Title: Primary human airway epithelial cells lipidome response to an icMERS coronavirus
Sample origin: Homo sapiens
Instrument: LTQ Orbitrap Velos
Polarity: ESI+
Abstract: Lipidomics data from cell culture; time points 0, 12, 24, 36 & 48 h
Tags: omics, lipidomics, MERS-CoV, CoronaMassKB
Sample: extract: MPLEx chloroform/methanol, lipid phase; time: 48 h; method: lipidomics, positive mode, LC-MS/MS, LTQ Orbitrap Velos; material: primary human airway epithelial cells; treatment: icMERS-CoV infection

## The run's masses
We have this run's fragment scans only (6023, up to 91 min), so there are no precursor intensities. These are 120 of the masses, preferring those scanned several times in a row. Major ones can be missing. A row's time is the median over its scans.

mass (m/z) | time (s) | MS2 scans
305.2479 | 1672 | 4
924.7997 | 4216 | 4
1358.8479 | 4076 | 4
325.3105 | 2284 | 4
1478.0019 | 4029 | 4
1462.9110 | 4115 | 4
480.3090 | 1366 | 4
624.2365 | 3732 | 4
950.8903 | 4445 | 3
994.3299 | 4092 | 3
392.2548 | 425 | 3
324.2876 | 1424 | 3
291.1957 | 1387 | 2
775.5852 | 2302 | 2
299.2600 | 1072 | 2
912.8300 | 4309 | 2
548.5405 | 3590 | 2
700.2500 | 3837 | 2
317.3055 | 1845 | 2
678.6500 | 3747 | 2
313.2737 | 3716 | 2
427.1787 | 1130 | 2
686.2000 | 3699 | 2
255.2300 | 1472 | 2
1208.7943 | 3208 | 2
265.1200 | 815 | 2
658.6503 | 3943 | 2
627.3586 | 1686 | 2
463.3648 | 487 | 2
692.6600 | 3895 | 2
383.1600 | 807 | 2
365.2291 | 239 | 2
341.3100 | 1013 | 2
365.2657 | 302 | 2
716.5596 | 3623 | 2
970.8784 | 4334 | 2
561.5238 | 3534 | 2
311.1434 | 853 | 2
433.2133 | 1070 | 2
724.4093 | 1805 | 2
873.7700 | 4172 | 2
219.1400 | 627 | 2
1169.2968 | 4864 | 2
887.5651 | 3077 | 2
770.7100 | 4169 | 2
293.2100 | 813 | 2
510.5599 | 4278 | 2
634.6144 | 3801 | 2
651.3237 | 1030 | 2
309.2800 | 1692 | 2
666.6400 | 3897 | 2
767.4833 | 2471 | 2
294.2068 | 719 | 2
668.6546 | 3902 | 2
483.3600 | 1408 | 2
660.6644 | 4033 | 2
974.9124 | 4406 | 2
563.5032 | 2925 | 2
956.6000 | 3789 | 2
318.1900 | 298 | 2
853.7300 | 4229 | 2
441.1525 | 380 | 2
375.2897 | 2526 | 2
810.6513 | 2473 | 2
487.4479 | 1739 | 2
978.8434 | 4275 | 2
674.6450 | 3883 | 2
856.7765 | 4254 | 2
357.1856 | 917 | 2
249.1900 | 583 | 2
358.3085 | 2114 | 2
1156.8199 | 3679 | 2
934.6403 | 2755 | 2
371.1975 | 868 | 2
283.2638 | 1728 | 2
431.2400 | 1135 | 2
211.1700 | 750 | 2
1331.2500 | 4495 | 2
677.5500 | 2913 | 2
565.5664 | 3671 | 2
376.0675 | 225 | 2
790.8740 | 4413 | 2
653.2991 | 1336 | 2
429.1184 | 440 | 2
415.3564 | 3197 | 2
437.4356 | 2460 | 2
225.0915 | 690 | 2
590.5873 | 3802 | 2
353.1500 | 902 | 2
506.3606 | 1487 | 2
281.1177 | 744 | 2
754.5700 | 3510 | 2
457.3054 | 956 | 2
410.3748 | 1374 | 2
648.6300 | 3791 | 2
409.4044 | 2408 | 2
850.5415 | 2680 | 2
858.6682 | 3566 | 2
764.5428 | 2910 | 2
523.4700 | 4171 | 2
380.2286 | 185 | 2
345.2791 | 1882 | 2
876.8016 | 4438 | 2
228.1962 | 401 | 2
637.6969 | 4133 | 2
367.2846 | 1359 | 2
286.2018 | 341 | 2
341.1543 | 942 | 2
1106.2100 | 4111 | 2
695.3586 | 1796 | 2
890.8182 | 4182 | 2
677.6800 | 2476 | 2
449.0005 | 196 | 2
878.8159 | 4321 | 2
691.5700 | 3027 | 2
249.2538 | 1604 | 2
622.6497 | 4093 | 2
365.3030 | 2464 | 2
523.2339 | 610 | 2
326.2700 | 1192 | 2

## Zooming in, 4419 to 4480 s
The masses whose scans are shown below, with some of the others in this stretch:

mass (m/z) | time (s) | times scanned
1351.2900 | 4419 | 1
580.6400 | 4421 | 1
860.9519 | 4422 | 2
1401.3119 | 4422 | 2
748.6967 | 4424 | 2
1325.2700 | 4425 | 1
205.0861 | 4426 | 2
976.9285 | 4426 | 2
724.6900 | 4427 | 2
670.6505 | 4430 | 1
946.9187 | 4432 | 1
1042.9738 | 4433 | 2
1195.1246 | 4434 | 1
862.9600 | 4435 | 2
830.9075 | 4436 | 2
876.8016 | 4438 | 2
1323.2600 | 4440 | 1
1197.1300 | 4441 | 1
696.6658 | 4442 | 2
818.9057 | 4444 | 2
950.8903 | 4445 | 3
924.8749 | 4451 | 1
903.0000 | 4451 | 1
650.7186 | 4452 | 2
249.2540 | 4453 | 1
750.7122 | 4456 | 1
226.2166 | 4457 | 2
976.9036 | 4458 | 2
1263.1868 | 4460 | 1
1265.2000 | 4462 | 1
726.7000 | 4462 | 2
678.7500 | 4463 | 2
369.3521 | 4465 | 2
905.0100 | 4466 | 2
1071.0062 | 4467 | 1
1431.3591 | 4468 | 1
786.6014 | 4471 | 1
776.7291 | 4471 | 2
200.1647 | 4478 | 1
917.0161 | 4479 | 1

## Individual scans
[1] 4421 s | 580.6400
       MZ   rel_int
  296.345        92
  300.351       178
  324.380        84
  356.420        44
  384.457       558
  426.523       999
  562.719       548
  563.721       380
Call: Likely inorganic or metal-containing ion. (p = 0.80)

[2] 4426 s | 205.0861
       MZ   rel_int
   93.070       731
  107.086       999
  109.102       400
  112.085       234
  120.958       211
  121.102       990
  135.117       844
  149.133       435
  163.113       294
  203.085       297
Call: The ion is C12H13O3+. (p = 0.97).
Fragment ions: 93.070 C7H9+ | 107.086 C8H11+ (loss of C4H2O3) | 121.102 C9H13+ (loss of C3O3)

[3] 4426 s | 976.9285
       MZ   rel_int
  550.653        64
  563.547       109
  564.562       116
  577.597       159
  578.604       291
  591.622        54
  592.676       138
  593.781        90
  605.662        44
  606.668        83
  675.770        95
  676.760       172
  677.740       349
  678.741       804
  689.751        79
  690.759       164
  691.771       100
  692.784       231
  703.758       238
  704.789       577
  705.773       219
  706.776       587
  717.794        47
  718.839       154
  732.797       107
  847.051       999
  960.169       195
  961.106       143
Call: Best ion formula, uncertain: C62H122NO6+.

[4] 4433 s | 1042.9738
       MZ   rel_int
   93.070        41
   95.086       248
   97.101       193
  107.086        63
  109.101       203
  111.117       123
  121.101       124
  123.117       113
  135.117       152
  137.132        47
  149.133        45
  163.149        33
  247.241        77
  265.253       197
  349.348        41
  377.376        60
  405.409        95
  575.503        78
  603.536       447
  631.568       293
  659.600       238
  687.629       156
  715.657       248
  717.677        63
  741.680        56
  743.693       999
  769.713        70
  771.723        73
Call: Best ion formula, uncertain: C67H128NO6+.
Fragment ions: 93.070 C7H9+ | 95.086 C7H11+ | 97.101 C7H13+ | 107.086 C8H11+ | 109.101 C8H13+ | 111.117 C8H15+ | 121.101 C9H13+ | 123.117 C9H15+ | 135.117 C10H15+ | 137.132 C10H17+ | 149.133 C11H17+ | 247.241 C18H31+ | 265.253 C18H33O+ | 349.348 C24H45O+ | 405.409 C28H53O+ | 575.503 C37H67O4+ | 603.536 C39H71O4+ | 631.568 C41H75O4+ | 659.600 C43H79O4+ | 687.629 C45H83O4+ | 717.677 C47H89O4+ | 741.680 C49H89O4+ | 743.693 C49H91O4+ | 771.723 C51H95O4+

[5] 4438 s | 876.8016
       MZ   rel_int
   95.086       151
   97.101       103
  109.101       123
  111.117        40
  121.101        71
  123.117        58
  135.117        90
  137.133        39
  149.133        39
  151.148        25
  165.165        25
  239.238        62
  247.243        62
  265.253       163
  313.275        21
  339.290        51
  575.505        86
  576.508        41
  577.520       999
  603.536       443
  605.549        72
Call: Lipid: TG 52:2 (C55H102O6, [M+NH4]+).
Fragment ions: 95.086 C7H11+ | 97.101 C7H13+ | 109.101 C8H13+ | 121.101 C9H13+ | 123.117 C9H15+ | 135.117 C10H15+ | 239.238 C16H31O+ | 247.243 C18H31+ | 265.253 C18H33O+ | 339.290 C21H39O3+ | 575.505 C37H67O4+ | 577.520 C37H69O4+ | 603.536 C39H71O4+ | 605.549 C39H73O4+

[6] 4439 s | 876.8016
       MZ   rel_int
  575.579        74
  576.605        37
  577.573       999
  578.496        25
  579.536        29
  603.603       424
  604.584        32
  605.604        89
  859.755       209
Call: The ion is C55H106NO6+. This scan alone may not settle the call.

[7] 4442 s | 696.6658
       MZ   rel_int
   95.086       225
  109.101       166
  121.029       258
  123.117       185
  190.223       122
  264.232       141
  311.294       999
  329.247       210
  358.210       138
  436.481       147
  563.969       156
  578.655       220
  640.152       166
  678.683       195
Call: Best ion formula, uncertain: C47H86NO2+. (p = 0.79).
Fragment ions: 95.086 C7H11+ | 109.101 C8H13+ | 121.029 C7H5O2+ | 123.117 C9H15+ | 264.232 C17H30NO+ | 311.294 C20H39O2+ | 329.247 C22H33O2+

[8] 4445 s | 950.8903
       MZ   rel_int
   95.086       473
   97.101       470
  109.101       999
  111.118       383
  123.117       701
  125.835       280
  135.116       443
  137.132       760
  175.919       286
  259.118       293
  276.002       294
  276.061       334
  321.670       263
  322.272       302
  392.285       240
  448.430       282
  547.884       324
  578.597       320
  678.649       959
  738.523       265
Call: Fragments with one fitting formula: 137.132 C10H17+, 135.116 C10H15+, 123.117 C9H15+, 111.118 C8H15+, 109.101 C8H13+, 97.101 C7H13+, 95.086 C7H11+.

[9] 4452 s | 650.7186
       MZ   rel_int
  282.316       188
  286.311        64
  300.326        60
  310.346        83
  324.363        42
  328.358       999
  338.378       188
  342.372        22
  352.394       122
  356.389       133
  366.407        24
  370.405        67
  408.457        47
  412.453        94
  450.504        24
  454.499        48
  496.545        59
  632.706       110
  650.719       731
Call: Best ion formula, uncertain: C44H92NO+. (p = 0.68).
Fragment ions: 282.316 C19H40N+ | 286.311 C18H40NO+ | 300.326 C19H42NO+ | 310.346 C21H44N+ | 324.363 C22H46N+ | 328.358 C21H46NO+ | 338.378 C23H48N+ | 352.394 C24H50N+ | 356.389 C23H50NO+ | 370.405 C24H52NO+ | 408.457 C28H58N+ | 412.453 C27H58NO+ | 454.499 C30H64NO+ | 496.545 C33H70NO+ | 632.706 C44H90N+ (loss of H2O) | 650.719 C44H92NO+ (precursor)

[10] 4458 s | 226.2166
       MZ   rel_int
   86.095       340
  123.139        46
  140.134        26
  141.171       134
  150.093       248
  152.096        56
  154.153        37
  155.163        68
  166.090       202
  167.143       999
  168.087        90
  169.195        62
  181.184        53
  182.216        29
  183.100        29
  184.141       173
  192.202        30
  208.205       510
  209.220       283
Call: The ion is C14H28NO+.

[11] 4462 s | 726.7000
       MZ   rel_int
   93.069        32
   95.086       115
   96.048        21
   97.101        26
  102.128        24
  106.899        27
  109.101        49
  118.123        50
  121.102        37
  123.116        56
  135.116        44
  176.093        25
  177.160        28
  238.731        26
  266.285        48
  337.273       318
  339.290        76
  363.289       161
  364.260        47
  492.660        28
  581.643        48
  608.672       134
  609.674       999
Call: Fragments with one fitting formula: 123.116 C9H15+, 95.086 C7H11+.

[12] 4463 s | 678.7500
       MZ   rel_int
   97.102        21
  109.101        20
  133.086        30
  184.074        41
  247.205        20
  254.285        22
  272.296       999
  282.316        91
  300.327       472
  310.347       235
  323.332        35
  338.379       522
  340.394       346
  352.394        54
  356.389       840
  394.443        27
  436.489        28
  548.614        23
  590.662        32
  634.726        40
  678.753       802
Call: Tentative formulas, best first: C46H96NO+, score 0.58. Under C46H96NO+: assigned product ions: 634.726 C44H92N+, 356.389 C23H50NO+, 352.394 C24H50N+, 340.394 C23H50N+, 338.379 C23H48N+, 310.347 C21H44N+, 300.327 C19H42NO+, 282.316 C19H40N+, 272.296 C17H38NO+.

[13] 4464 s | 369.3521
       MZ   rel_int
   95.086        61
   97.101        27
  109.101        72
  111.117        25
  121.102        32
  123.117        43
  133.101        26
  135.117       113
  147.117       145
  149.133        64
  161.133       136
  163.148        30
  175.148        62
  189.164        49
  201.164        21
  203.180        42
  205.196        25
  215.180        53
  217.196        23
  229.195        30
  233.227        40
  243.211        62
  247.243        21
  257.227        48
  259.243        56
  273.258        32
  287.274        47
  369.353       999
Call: The ion is C27H45+. (p = 1.00). Likely class: Steroids and steroid derivatives.
Fragment ions: 95.086 C7H11+ | 97.101 C7H13+ | 109.101 C8H13+ | 111.117 C8H15+ | 121.102 C9H13+ | 123.117 C9H15+ | 133.101 C10H13+ | 135.117 C10H15+ | 147.117 C11H15+ | 149.133 C11H17+ | 161.133 C12H17+ | 163.148 C12H19+ | 175.148 C13H19+ | 189.164 C14H21+ | 201.164 C15H21+ | 203.180 C15H23+ | 205.196 C15H25+ | 215.180 C16H23+ | 217.196 C16H25+ | 229.195 C17H25+ | 233.227 C17H29+ | 243.211 C18H27+ | 247.243 C18H31+ | 257.227 C19H29+ | 259.243 C19H31+ | 273.258 C20H33+ (loss of C7H12) | 287.274 C21H35+ (loss of C6H10) | 369.353 C27H45+ (precursor)

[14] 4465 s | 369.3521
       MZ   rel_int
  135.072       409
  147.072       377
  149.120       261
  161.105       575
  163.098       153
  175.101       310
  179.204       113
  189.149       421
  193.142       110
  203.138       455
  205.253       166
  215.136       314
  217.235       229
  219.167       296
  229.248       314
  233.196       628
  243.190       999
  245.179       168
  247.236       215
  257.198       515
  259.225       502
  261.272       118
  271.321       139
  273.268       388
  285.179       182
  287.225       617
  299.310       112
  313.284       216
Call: The ion is C27H45+. This scan alone may not settle the call. Much of the strong signal is not assigned to this ion.

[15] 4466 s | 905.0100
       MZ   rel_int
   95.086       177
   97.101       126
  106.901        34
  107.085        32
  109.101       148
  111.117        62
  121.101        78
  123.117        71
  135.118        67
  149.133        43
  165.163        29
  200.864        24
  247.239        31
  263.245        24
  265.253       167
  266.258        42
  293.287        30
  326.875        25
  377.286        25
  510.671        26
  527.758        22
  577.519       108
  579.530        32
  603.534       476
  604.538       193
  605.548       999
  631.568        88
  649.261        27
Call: Fragments with one fitting formula: 135.118 C10H15+, 123.117 C9H15+, 121.101 C9H13+, 111.117 C8H15+, 109.101 C8H13+, 97.101 C7H13+, 95.086 C7H11+.

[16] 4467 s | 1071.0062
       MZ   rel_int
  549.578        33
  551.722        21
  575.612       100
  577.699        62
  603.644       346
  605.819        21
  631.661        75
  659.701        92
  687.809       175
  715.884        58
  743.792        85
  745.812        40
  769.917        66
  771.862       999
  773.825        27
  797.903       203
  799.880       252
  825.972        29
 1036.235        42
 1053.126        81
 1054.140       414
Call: Best ion formula, uncertain: C69H132NO6+.

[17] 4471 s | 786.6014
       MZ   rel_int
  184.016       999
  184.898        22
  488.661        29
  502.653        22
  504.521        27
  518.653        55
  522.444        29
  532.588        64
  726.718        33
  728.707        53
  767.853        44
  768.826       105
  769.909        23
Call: The ion is C44H85NO8P+. (p = 0.92). Likely class: Glycerophospholipids.
Fragment ions: 184.016 C7H7NO3P+

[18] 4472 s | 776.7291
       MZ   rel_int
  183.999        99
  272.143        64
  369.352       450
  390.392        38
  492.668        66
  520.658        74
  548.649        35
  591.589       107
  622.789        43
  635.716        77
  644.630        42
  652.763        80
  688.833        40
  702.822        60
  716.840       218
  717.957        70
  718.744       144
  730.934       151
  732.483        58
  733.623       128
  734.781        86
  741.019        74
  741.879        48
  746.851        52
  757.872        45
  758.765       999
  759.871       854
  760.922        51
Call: Best ion formula, uncertain: C53H94NO2+.

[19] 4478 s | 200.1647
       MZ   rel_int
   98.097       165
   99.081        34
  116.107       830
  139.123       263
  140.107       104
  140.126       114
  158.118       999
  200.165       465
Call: Likely formula C11H21NO2 ([M+H]+, ion C11H22NO2+). (p = 0.74).
Fragment ions: 98.097 C6H12N+ | 116.107 C6H14NO+ (loss of C5H8O) | 140.107 C8H14NO+ (loss of C3H8O) | 158.118 C8H16NO2+ (loss of C3H6) | 200.165 C11H22NO2+ (precursor)

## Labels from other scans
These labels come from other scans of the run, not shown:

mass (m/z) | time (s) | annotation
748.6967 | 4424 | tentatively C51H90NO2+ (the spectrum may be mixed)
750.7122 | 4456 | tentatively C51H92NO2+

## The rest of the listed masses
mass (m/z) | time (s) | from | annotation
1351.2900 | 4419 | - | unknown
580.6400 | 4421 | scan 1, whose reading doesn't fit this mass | unknown
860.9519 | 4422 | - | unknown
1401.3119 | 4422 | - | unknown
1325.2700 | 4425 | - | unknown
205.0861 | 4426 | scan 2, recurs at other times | C12H13O3+ (perhaps background, or a peak's tail)
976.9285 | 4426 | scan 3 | tentatively C62H122NO6+
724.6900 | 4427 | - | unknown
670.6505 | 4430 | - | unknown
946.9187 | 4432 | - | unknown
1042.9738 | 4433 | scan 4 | tentatively C67H128NO6+
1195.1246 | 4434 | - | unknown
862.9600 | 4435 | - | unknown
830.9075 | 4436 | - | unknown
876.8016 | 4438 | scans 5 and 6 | TG 52:2, C55H102O6 [M+NH4]+
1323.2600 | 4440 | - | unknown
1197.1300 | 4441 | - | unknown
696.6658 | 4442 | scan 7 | tentatively C47H86NO2+
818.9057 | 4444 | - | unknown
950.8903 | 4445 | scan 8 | unknown
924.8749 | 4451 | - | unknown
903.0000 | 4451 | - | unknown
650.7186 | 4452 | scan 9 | tentatively C44H92NO+
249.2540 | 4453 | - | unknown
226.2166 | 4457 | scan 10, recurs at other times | probably C14H28NO+ (perhaps background, or a peak's tail)
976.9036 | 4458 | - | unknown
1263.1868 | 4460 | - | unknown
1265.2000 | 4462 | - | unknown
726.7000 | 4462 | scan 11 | unknown
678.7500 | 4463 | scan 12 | unknown
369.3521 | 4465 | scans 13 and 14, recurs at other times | C27H45+ (perhaps background, or a peak's tail)
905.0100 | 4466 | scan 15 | unknown
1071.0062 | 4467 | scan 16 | tentatively C69H132NO6+
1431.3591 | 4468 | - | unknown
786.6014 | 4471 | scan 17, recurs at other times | C44H85NO8P+ (perhaps background, or a peak's tail)
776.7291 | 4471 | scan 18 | tentatively C53H94NO2+
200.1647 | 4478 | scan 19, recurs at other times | probably C11H21NO2 [M+H]+ (perhaps background, or a peak's tail)
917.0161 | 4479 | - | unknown